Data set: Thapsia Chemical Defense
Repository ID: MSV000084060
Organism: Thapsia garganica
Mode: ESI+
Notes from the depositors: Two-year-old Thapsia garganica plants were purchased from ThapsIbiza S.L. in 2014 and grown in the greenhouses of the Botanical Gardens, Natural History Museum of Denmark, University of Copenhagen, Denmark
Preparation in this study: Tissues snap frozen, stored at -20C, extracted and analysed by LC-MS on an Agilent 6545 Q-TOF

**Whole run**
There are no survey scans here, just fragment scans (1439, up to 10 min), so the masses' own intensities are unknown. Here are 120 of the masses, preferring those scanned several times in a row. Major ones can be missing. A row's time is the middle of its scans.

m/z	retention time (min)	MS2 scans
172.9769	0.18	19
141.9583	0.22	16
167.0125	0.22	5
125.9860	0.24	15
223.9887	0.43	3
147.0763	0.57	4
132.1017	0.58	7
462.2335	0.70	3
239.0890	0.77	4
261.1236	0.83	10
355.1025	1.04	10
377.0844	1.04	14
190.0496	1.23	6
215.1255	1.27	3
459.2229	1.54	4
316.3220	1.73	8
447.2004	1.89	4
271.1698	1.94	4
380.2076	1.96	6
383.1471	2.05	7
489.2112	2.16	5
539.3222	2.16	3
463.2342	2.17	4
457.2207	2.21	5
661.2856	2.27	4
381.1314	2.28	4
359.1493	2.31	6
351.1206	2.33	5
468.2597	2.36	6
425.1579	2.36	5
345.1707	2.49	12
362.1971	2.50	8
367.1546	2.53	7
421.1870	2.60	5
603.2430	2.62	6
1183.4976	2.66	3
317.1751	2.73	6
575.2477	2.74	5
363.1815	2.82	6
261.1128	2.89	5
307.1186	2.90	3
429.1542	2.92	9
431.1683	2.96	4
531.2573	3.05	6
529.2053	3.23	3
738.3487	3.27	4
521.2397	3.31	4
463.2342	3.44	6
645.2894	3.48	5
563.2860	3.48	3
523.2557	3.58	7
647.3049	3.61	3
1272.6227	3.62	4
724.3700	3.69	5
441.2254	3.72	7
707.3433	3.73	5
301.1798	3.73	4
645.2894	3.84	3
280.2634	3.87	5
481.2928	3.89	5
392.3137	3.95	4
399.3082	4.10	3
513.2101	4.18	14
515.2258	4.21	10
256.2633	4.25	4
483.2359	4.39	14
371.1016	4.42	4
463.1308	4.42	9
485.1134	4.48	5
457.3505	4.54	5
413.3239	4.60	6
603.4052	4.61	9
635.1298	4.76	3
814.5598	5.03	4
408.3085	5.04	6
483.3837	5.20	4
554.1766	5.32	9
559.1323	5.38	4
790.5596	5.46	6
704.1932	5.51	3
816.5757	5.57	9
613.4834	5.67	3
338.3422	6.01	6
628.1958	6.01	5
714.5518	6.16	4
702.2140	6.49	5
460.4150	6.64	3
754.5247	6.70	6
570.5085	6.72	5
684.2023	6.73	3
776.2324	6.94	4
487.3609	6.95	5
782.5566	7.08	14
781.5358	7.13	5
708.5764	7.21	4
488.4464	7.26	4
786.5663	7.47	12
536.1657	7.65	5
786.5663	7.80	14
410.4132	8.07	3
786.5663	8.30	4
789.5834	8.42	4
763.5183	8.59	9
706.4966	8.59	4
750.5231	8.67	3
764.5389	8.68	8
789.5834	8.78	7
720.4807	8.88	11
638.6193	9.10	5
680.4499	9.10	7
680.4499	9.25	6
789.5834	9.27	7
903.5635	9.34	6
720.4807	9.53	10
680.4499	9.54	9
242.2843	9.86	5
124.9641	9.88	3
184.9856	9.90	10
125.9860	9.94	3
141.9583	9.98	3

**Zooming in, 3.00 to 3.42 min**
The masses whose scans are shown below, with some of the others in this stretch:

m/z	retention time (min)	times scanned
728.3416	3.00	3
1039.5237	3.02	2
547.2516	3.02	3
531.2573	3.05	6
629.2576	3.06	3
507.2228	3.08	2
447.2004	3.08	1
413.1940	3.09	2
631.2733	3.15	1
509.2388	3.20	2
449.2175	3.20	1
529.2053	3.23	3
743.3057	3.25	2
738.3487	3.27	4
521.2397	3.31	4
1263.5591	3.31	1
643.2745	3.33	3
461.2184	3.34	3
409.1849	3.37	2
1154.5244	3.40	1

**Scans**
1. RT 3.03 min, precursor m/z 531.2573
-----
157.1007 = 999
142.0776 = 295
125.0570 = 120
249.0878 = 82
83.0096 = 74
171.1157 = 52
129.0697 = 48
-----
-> Ion C27H40NaO9+, likely [M+Na]+ of C27H40O9; structure open. Another ion of the same compound would help confirm this. Confidence 0.81.
Peak formulas, by exact mass: 249.0878 C15H14NaO2+; 171.1157 C13H15+; 157.1007 C12H13+; 142.0776 C11H10+•; 129.0697 C10H9+; 125.0570 C5H10NaO2+; 83.0096 C2H4NaO2+

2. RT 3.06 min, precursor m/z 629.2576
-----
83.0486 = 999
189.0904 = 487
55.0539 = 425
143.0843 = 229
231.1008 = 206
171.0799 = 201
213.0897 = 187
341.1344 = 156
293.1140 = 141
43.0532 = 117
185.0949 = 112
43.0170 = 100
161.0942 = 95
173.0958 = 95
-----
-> Tentative composition C31H42NaO12+. This scan alone may not settle the call. Confidence 0.73.
Peak formulas, by exact mass: 341.1344 C18H22NaO5+; 293.1140 C17H18NaO3+; 231.1008 C14H15O3+; 213.0897 C14H13O2+; 189.0904 C12H13O2+; 185.0949 C13H13O+; 173.0958 C12H13O+; 171.0799 C12H11O+; 161.0942 C9H14NaO+; 143.0843 C11H11+; 83.0486 C5H7O+; 55.0539 C4H7+; 43.0532 C3H7+; 43.0170 C2H3O+

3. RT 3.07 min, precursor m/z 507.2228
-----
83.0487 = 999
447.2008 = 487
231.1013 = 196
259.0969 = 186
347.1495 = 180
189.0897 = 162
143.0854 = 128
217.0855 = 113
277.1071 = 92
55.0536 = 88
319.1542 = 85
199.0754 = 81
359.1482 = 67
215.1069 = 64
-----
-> Tentative composition C26H35O10+. Confidence 0.64.
Peak formulas, by exact mass: 447.2008 C24H31O8+; 359.1482 C20H23O6+; 347.1495 C19H23O6+; 319.1542 C18H23O5+; 277.1071 C15H17O5+; 259.0969 C15H15O4+; 231.1013 C14H15O3+; 217.0855 C13H13O3+; 215.1069 C14H15O2+; 199.0754 C13H11O2+; 189.0897 C12H13O2+; 143.0854 C11H11+; 83.0487 C5H7O+; 55.0536 C4H7+

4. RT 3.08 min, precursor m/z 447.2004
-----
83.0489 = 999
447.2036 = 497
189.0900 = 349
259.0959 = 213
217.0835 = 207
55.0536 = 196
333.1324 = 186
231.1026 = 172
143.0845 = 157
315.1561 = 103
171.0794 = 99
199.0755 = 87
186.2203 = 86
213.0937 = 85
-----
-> Ion C24H31O8+, likely [M+H]+ of C24H30O8; structure open. Confidence 0.77.
Peak formulas, by exact mass: 447.2036 C24H31O8+ precursor; 333.1324 C18H21O6+; 259.0959 C15H15O4+; 199.0755 C13H11O2+; 189.0900 C12H13O2+; 171.0794 C12H11O+; 143.0845 C11H11+; 83.0489 C5H7O+; 55.0536 C4H7+

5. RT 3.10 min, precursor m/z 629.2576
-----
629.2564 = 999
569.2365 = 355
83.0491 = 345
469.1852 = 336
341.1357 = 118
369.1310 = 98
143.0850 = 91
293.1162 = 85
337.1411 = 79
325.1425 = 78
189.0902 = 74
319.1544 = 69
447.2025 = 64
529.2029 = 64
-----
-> Tentative composition C31H42NaO12+. Confidence 0.56.
Peak formulas, by exact mass: 629.2564 C31H42NaO12+ precursor; 469.1852 C26H29O8+; 447.2025 C24H31O8+; 325.1425 C20H21O4+; 319.1544 C18H23O5+; 293.1162 C19H17O3+; 189.0902 C12H13O2+; 143.0850 C11H11+; 83.0491 C5H7O+

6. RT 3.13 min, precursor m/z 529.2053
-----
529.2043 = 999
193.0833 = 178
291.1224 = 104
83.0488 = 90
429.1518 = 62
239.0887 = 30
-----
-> [M+Na]+ of C26H34O10, probably Neohelmanthicin A, CC=C(C)C(=O)OC(c1cc(OC)c2c(c1)OCO2)C(C)OC(=O)C(C)(O)C(C)OC(=O)C(C)=CC. Confidence 0.72. Likely class: Benzodioxoles.
Peak formulas, by exact mass: 529.2043 C26H34NaO10+ precursor; 291.1224 C16H19O5+ from *C(C)C(OC(=O)C(C)=CC)c1cc(OC)c2c(c1)OCO2; 239.0887 C10H16NaO5+; 193.0833 C9H14NaO3+; 83.0488 C5H7O+ from *C(=O)C(C)=CC
Structure candidates for C26H34O10 [M+Na]+, most likely first: Neohelmanthicin A, CC=C(C)C(=O)OC(c1cc(OC)c2c(c1)OCO2)C(C)OC(=O)C(C)(O)C(C)OC(=O)C(C)=CC (0.72); CC=C(C)C(=O)OC(c1cc(OC)c2c(c1)OCO2)C(C)OC(=O)C(C)(OC(=O)C(C)=CC)C(C)O (0.03); other (0.25)

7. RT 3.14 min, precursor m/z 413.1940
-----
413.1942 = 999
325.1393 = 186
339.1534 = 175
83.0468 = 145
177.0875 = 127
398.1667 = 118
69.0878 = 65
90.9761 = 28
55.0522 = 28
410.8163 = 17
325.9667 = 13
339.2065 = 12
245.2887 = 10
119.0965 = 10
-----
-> Tentative composition C22H30NaO6+. This scan alone may not settle the call. Confidence 0.79.
Peak formulas, by exact mass: 413.1942 C22H30NaO6+ precursor; 325.1393 C18H22NaO4+; 177.0875 C9H14NaO2+; 83.0468 C3H8NaO+

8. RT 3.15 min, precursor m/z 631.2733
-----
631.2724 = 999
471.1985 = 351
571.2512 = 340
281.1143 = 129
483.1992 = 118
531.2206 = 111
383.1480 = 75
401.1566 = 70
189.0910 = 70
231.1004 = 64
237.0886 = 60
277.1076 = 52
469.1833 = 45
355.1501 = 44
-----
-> Ion C31H44NaO12+, likely [M+Na]+ of C31H44O12; structure open. Confidence 0.86. Likely class: Carboxylic acids and derivatives.
Peak formulas, by exact mass: 631.2724 C31H44NaO12+ precursor; 571.2512 C29H40NaO10+; 483.1992 C25H32NaO8+; 469.1833 C24H30NaO8+; 383.1480 C22H23O6+; 355.1501 C19H24NaO5+; 281.1143 C16H18NaO3+; 277.1076 C15H17O5+; 237.0886 C14H14NaO2+; 231.1004 C14H15O3+; 189.0910 C12H13O2+
Structure candidates for C31H44O12 [M+Na]+, most likely first: CC=C(C)C(=O)OC1C(C)=C2C(C1OC(=O)CC(C)C)C(C)(OC(C)=O)CC(OC(=O)CCC)C1(O)C2OC(=O)C1(C)O (0.13); CC=C(C)C(=O)OC1C(C)=C2C(C1OC(=O)CCCC)C(C)(OC(C)=O)CC(OC(=O)CCC)C1(O)C2OC(=O)C1(C)O (0.07); CC=C(C)C(=O)OC1C(C)=C2C(C1OC(=O)CCC)C(C)(OC(C)=O)CC(OC(=O)C(C)CC)C1(O)C2OC(=O)C1(C)O (in silico) (0.05); other (0.75)

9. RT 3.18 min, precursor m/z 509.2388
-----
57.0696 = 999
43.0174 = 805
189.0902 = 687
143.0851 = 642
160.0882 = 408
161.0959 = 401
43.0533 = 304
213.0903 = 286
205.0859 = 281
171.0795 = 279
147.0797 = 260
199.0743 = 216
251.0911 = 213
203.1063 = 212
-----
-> Tentative composition C26H37O10+. Confidence 0.86.
Peak formulas, by exact mass: 251.0911 C13H15O5+; 213.0903 C14H13O2+; 205.0859 C12H13O3+; 203.1063 C13H15O2+; 199.0743 C13H11O2+; 189.0902 C12H13O2+; 171.0795 C12H11O+; 161.0959 C11H13O+; 160.0882 C11H12O+•; 147.0797 C10H11O+; 143.0851 C11H11+; 57.0696 C4H9+; 43.0533 C3H7+; 43.0174 C2H3O+

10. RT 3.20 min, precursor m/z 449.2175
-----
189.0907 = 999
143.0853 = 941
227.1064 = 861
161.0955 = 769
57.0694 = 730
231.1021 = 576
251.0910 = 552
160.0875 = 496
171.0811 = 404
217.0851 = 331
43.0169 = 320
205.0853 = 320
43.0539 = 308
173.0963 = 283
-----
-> Reads as calcium adduct ion (CaC18H37N2O8+). Confidence 0.61.

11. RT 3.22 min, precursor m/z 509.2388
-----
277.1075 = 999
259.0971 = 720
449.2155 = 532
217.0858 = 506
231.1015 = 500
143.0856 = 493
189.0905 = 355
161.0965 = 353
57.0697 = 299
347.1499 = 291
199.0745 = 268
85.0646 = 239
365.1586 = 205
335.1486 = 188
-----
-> Tentative composition C26H37O10+. Confidence 0.77.
Peak formulas, by exact mass: 449.2155 C24H33O8+; 365.1586 C19H25O7+; 347.1499 C19H23O6+; 335.1486 C18H23O6+; 277.1075 C15H17O5+; 259.0971 C15H15O4+; 231.1015 C14H15O3+; 217.0858 C13H13O3+; 199.0745 C13H11O2+; 189.0905 C12H13O2+; 161.0965 C11H13O+; 143.0856 C11H11+; 85.0646 C5H9O+; 57.0697 C4H9+

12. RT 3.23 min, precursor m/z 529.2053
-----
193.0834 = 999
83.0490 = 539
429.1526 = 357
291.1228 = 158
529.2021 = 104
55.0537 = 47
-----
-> [M+Na]+ of C26H34O10, probably Neohelmanthicin A, CC=C(C)C(=O)OC(c1cc(OC)c2c(c1)OCO2)C(C)OC(=O)C(C)(O)C(C)OC(=O)C(C)=CC. Confidence 0.73. Likely class: Benzodioxoles.
Peak formulas, by exact mass: 529.2021 C26H34NaO10+ precursor; 291.1228 C16H19O5+ from *C(C)C(OC(=O)C(C)=CC)c1cc(OC)c2c(c1)OCO2; 193.0834 C9H14NaO3+; 83.0490 C5H7O+ from *C(=O)C(C)=CC; 55.0537 C4H7+ from *C(C)=CC
Structure candidates for C26H34O10 [M+Na]+, most likely first: Neohelmanthicin A, CC=C(C)C(=O)OC(c1cc(OC)c2c(c1)OCO2)C(C)OC(=O)C(C)(O)C(C)OC(=O)C(C)=CC (0.73); CC=C(C)C(=O)OC(c1cc(OC)c2c(c1)OCO2)C(C)OC(=O)C(C)(OC(=O)C(C)=CC)C(C)O (0.03); other (0.24)

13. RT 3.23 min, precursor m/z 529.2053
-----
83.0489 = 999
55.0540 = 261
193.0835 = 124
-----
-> [M+Na]+ of C26H34O10; best candidate, uncertain: Neohelmanthicin A, CC=C(C)C(=O)OC(c1cc(OC)c2c(c1)OCO2)C(C)OC(=O)C(C)(O)C(C)OC(=O)C(C)=CC. Confidence 0.60.
Peak formulas, by exact mass: 193.0835 C9H14NaO3+; 83.0489 C5H7O+; 55.0540 C4H7+
Structure candidates for C26H34O10 [M+Na]+, most likely first: Neohelmanthicin A, CC=C(C)C(=O)OC(c1cc(OC)c2c(c1)OCO2)C(C)OC(=O)C(C)(O)C(C)OC(=O)C(C)=CC (0.60); other (0.40)

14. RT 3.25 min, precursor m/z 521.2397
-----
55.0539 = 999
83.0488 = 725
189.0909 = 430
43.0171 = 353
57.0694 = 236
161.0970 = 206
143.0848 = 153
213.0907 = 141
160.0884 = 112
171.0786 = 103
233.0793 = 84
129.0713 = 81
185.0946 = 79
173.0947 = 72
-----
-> Low-mass fragments fit 143.0848 C11H11+, 57.0694 C4H9+, 55.0539 C4H7+, 43.0171 C2H3O+.

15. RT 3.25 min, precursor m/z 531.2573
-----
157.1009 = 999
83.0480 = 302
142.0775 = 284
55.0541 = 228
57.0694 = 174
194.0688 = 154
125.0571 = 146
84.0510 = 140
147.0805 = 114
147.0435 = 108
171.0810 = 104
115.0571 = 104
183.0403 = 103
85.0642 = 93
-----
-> Low-mass fragments fit 157.1009 C12H13+, 57.0694 C4H9+, 55.0541 C4H7+.

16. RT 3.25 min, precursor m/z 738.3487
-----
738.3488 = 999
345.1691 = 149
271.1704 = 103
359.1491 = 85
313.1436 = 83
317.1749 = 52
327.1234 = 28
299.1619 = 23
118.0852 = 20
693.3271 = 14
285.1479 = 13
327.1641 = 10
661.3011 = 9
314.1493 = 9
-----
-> Low-mass fragments fit 118.0852 C5H12NO2+. Candidate ion formulas, none certain: C35H57NNaO12S+ 0.24.

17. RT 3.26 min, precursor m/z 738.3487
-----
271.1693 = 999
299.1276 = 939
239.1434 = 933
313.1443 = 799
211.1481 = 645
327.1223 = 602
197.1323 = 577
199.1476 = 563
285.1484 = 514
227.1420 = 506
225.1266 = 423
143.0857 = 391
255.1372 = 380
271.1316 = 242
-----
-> Low-mass fragments fit 143.0857 C11H11+. Candidate ion formulas, none certain: C40H52NO12+ 0.41.

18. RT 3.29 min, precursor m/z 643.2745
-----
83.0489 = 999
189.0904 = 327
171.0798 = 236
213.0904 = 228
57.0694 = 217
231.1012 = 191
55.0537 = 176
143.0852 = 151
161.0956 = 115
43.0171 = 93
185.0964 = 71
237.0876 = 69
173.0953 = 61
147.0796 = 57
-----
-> Candidate ion formulas, none certain: C34H43O12+ 0.71. Top candidate: [M+H]+ of C34H42O12. Under C34H43O12+: assigned product ions: 231.1012 C14H15O3+, 213.0904 C14H13O2+, 189.0904 C12H13O2+, 185.0964 C13H13O+, 173.0953 C12H13O+, 171.0798 C12H11O+, 161.0956 C11H13O+, 147.0796 C10H11O+, 143.0852 C11H11+, 83.0489 C5H7O+, 57.0694 C4H9+, 55.0537 C4H7+, 43.0171 C2H3O+.

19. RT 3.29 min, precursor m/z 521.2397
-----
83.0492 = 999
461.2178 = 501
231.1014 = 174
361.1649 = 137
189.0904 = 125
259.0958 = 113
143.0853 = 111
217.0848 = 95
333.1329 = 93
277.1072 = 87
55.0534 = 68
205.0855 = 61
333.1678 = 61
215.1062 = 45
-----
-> Mass differences fit C2H4O2 to 461.2178. Low-mass fragments fit 143.0853 C11H11+, 83.0492 C5H7O+, 55.0534 C4H7+. Candidate ion formulas, none certain: C27H37O10+ 0.27.

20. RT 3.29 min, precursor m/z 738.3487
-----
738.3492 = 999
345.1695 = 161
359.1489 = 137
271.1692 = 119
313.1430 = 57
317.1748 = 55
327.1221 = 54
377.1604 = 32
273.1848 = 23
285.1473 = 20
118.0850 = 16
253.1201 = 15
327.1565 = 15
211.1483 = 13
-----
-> Candidate ion formulas, none certain: C40H52NO12+ 0.52; C28H56N3O19+ 0.12. Under C40H52NO12+: fragment formulas: 377.1604 C20H25O7+, 359.1489 C20H23O6+, 345.1695 C20H25O5+, 327.1565 C20H23O4+, 327.1221 C19H19O5+, 317.1748 C19H25O4+, 313.1430 C19H21O4+, 285.1473 C18H21O3+, 273.1848 C18H25O2+, 271.1692 C18H23O2+, 211.1483 C16H19+.

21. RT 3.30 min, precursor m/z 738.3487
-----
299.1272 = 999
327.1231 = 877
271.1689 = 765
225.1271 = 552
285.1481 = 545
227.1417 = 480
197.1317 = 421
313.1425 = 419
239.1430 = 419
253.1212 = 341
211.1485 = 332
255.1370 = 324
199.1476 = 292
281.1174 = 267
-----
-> Candidate ion formulas, none certain: C40H52NO12+ 0.41.

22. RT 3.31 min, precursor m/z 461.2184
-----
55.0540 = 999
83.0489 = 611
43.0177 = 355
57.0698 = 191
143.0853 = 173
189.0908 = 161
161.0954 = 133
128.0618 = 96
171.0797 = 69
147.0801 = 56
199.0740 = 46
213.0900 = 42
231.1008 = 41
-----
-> Tentative composition C25H33O8+. Confidence 0.90.
Peak formulas, by exact mass: 231.1008 C14H15O3+; 213.0900 C14H13O2+; 199.0740 C13H11O2+; 189.0908 C12H13O2+; 171.0797 C12H11O+; 161.0954 C11H13O+; 147.0801 C10H11O+; 143.0853 C11H11+; 83.0489 C5H7O+; 57.0698 C4H9+; 55.0540 C4H7+; 43.0177 C2H3O+

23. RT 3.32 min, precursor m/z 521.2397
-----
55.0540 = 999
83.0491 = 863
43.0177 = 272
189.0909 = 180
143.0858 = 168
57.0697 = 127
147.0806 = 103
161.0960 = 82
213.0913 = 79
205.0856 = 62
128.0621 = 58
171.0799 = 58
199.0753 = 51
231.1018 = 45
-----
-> Low-mass fragments fit 143.0858 C11H11+, 83.0491 C5H7O+, 57.0697 C4H9+, 55.0540 C4H7+, 43.0177 C2H3O+. Candidate ion formulas, none certain: C27H37O10+ 0.26.

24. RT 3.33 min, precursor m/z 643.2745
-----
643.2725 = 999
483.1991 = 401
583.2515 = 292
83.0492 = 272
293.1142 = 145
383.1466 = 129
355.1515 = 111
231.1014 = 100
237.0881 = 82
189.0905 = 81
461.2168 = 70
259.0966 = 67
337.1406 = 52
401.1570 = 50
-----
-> Mass differences fit C2H4O2 to 583.2515. Low-mass fragments fit 83.0492 C5H7O+.

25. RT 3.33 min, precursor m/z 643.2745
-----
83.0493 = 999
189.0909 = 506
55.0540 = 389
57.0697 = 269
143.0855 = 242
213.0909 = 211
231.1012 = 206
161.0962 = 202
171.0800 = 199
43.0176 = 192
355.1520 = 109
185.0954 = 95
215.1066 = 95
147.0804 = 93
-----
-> Candidate ion formulas, none certain: C34H43O12+ 0.73. Top candidate: [M+H]+ of C34H42O12. Under C34H43O12+: assigned ions: 355.1520 C21H23O5+, 231.1012 C14H15O3+, 215.1066 C14H15O2+, 213.0909 C14H13O2+, 189.0909 C12H13O2+, 185.0954 C13H13O+, 171.0800 C12H11O+, 161.0962 C11H13O+, 147.0804 C10H11O+, 143.0855 C11H11+, 83.0493 C5H7O+, 57.0697 C4H9+, 55.0540 C4H7+, 43.0176 C2H3O+.

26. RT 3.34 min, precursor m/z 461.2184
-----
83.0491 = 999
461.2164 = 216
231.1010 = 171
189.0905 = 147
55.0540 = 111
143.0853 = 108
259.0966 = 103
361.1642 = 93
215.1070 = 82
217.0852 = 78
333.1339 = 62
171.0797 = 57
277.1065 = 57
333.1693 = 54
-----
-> Tentative composition C25H33O8+. Confidence 0.76.
Peak formulas, by exact mass: 461.2164 C25H33O8+ precursor; 361.1642 C20H25O6+; 333.1693 C19H25O5+; 333.1339 C18H21O6+; 277.1065 C15H17O5+; 259.0966 C15H15O4+; 231.1010 C14H15O3+; 217.0852 C13H13O3+; 215.1070 C14H15O2+; 189.0905 C12H13O2+; 171.0797 C12H11O+; 143.0853 C11H11+; 83.0491 C5H7O+; 55.0540 C4H7+

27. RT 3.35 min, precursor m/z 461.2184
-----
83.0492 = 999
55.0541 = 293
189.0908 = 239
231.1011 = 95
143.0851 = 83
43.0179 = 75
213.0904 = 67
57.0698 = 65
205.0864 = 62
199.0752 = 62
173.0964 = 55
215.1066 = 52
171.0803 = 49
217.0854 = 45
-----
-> Tentative composition C25H33O8+. Confidence 0.76.
Peak formulas, by exact mass: 231.1011 C14H15O3+; 217.0854 C13H13O3+; 215.1066 C14H15O2+; 213.0904 C14H13O2+; 205.0864 C12H13O3+; 199.0752 C13H11O2+; 189.0908 C12H13O2+; 173.0964 C12H13O+; 171.0803 C12H11O+; 143.0851 C11H11+; 83.0492 C5H7O+; 57.0698 C4H9+; 55.0541 C4H7+; 43.0179 C2H3O+

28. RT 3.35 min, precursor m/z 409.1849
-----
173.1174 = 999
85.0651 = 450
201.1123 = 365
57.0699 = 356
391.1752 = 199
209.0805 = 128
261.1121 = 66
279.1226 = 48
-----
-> Tentative composition C21H29O8+. Confidence 0.51.
Peak formulas, by exact mass: 391.1752 C21H27O7+; 279.1226 C15H19O5+; 261.1121 C15H17O4+; 209.0805 C11H13O4+; 201.1123 C10H17O4+; 173.1174 C9H17O3+; 85.0651 C5H9O+; 57.0699 C4H9+

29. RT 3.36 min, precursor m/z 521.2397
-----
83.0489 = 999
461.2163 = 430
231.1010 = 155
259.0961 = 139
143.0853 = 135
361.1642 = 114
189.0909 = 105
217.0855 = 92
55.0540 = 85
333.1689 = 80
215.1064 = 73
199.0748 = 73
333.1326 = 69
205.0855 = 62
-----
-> Mass differences fit C2H4O2 to 461.2163. Low-mass fragments fit 143.0853 C11H11+, 55.0540 C4H7+. Candidate ion formulas, none certain: C27H37O10+ 0.25.

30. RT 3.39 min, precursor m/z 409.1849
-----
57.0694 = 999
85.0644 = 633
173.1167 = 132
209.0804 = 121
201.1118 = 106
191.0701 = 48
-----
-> Tentative composition C21H29O8+. Confidence 0.51.
Peak formulas, by exact mass: 209.0804 C11H13O4+; 201.1118 C10H17O4+; 191.0701 C11H11O3+; 173.1167 C9H17O3+; 85.0644 C5H9O+; 57.0694 C4H9+

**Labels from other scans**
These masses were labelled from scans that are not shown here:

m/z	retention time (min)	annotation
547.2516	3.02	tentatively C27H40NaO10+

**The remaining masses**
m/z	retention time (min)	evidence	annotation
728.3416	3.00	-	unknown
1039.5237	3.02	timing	probably [2M+Na]+ of the molecule that gives 531.2573 (C27H40O9)
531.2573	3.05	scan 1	probably C27H40O9 [M+Na]+
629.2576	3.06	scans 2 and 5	tentatively C31H42NaO12+
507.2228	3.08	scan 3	tentatively C26H35O10+
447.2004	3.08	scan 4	probably C24H30O8 [M+H]+
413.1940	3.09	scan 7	tentatively C22H30NaO6+
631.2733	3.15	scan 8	probably C31H44O12 [M+Na]+
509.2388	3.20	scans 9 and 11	tentatively C26H37O10+
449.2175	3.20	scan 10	probably a calcium adduct ion
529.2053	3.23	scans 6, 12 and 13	likely Neohelmanthicin A, C26H34O10 [M+Na]+
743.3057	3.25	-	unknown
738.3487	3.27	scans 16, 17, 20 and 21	unknown
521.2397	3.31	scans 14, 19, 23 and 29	unknown
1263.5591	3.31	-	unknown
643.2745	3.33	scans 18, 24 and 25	unknown
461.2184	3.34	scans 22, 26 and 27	tentatively C25H33O8+
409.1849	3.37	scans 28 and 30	tentatively C21H29O8+
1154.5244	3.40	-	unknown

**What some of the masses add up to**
- At 3.05 min, 2 masses probably come from one molecule, C27H40O9: 531.2573 [M+Na]+ and 1039.5237 [2M+Na]+.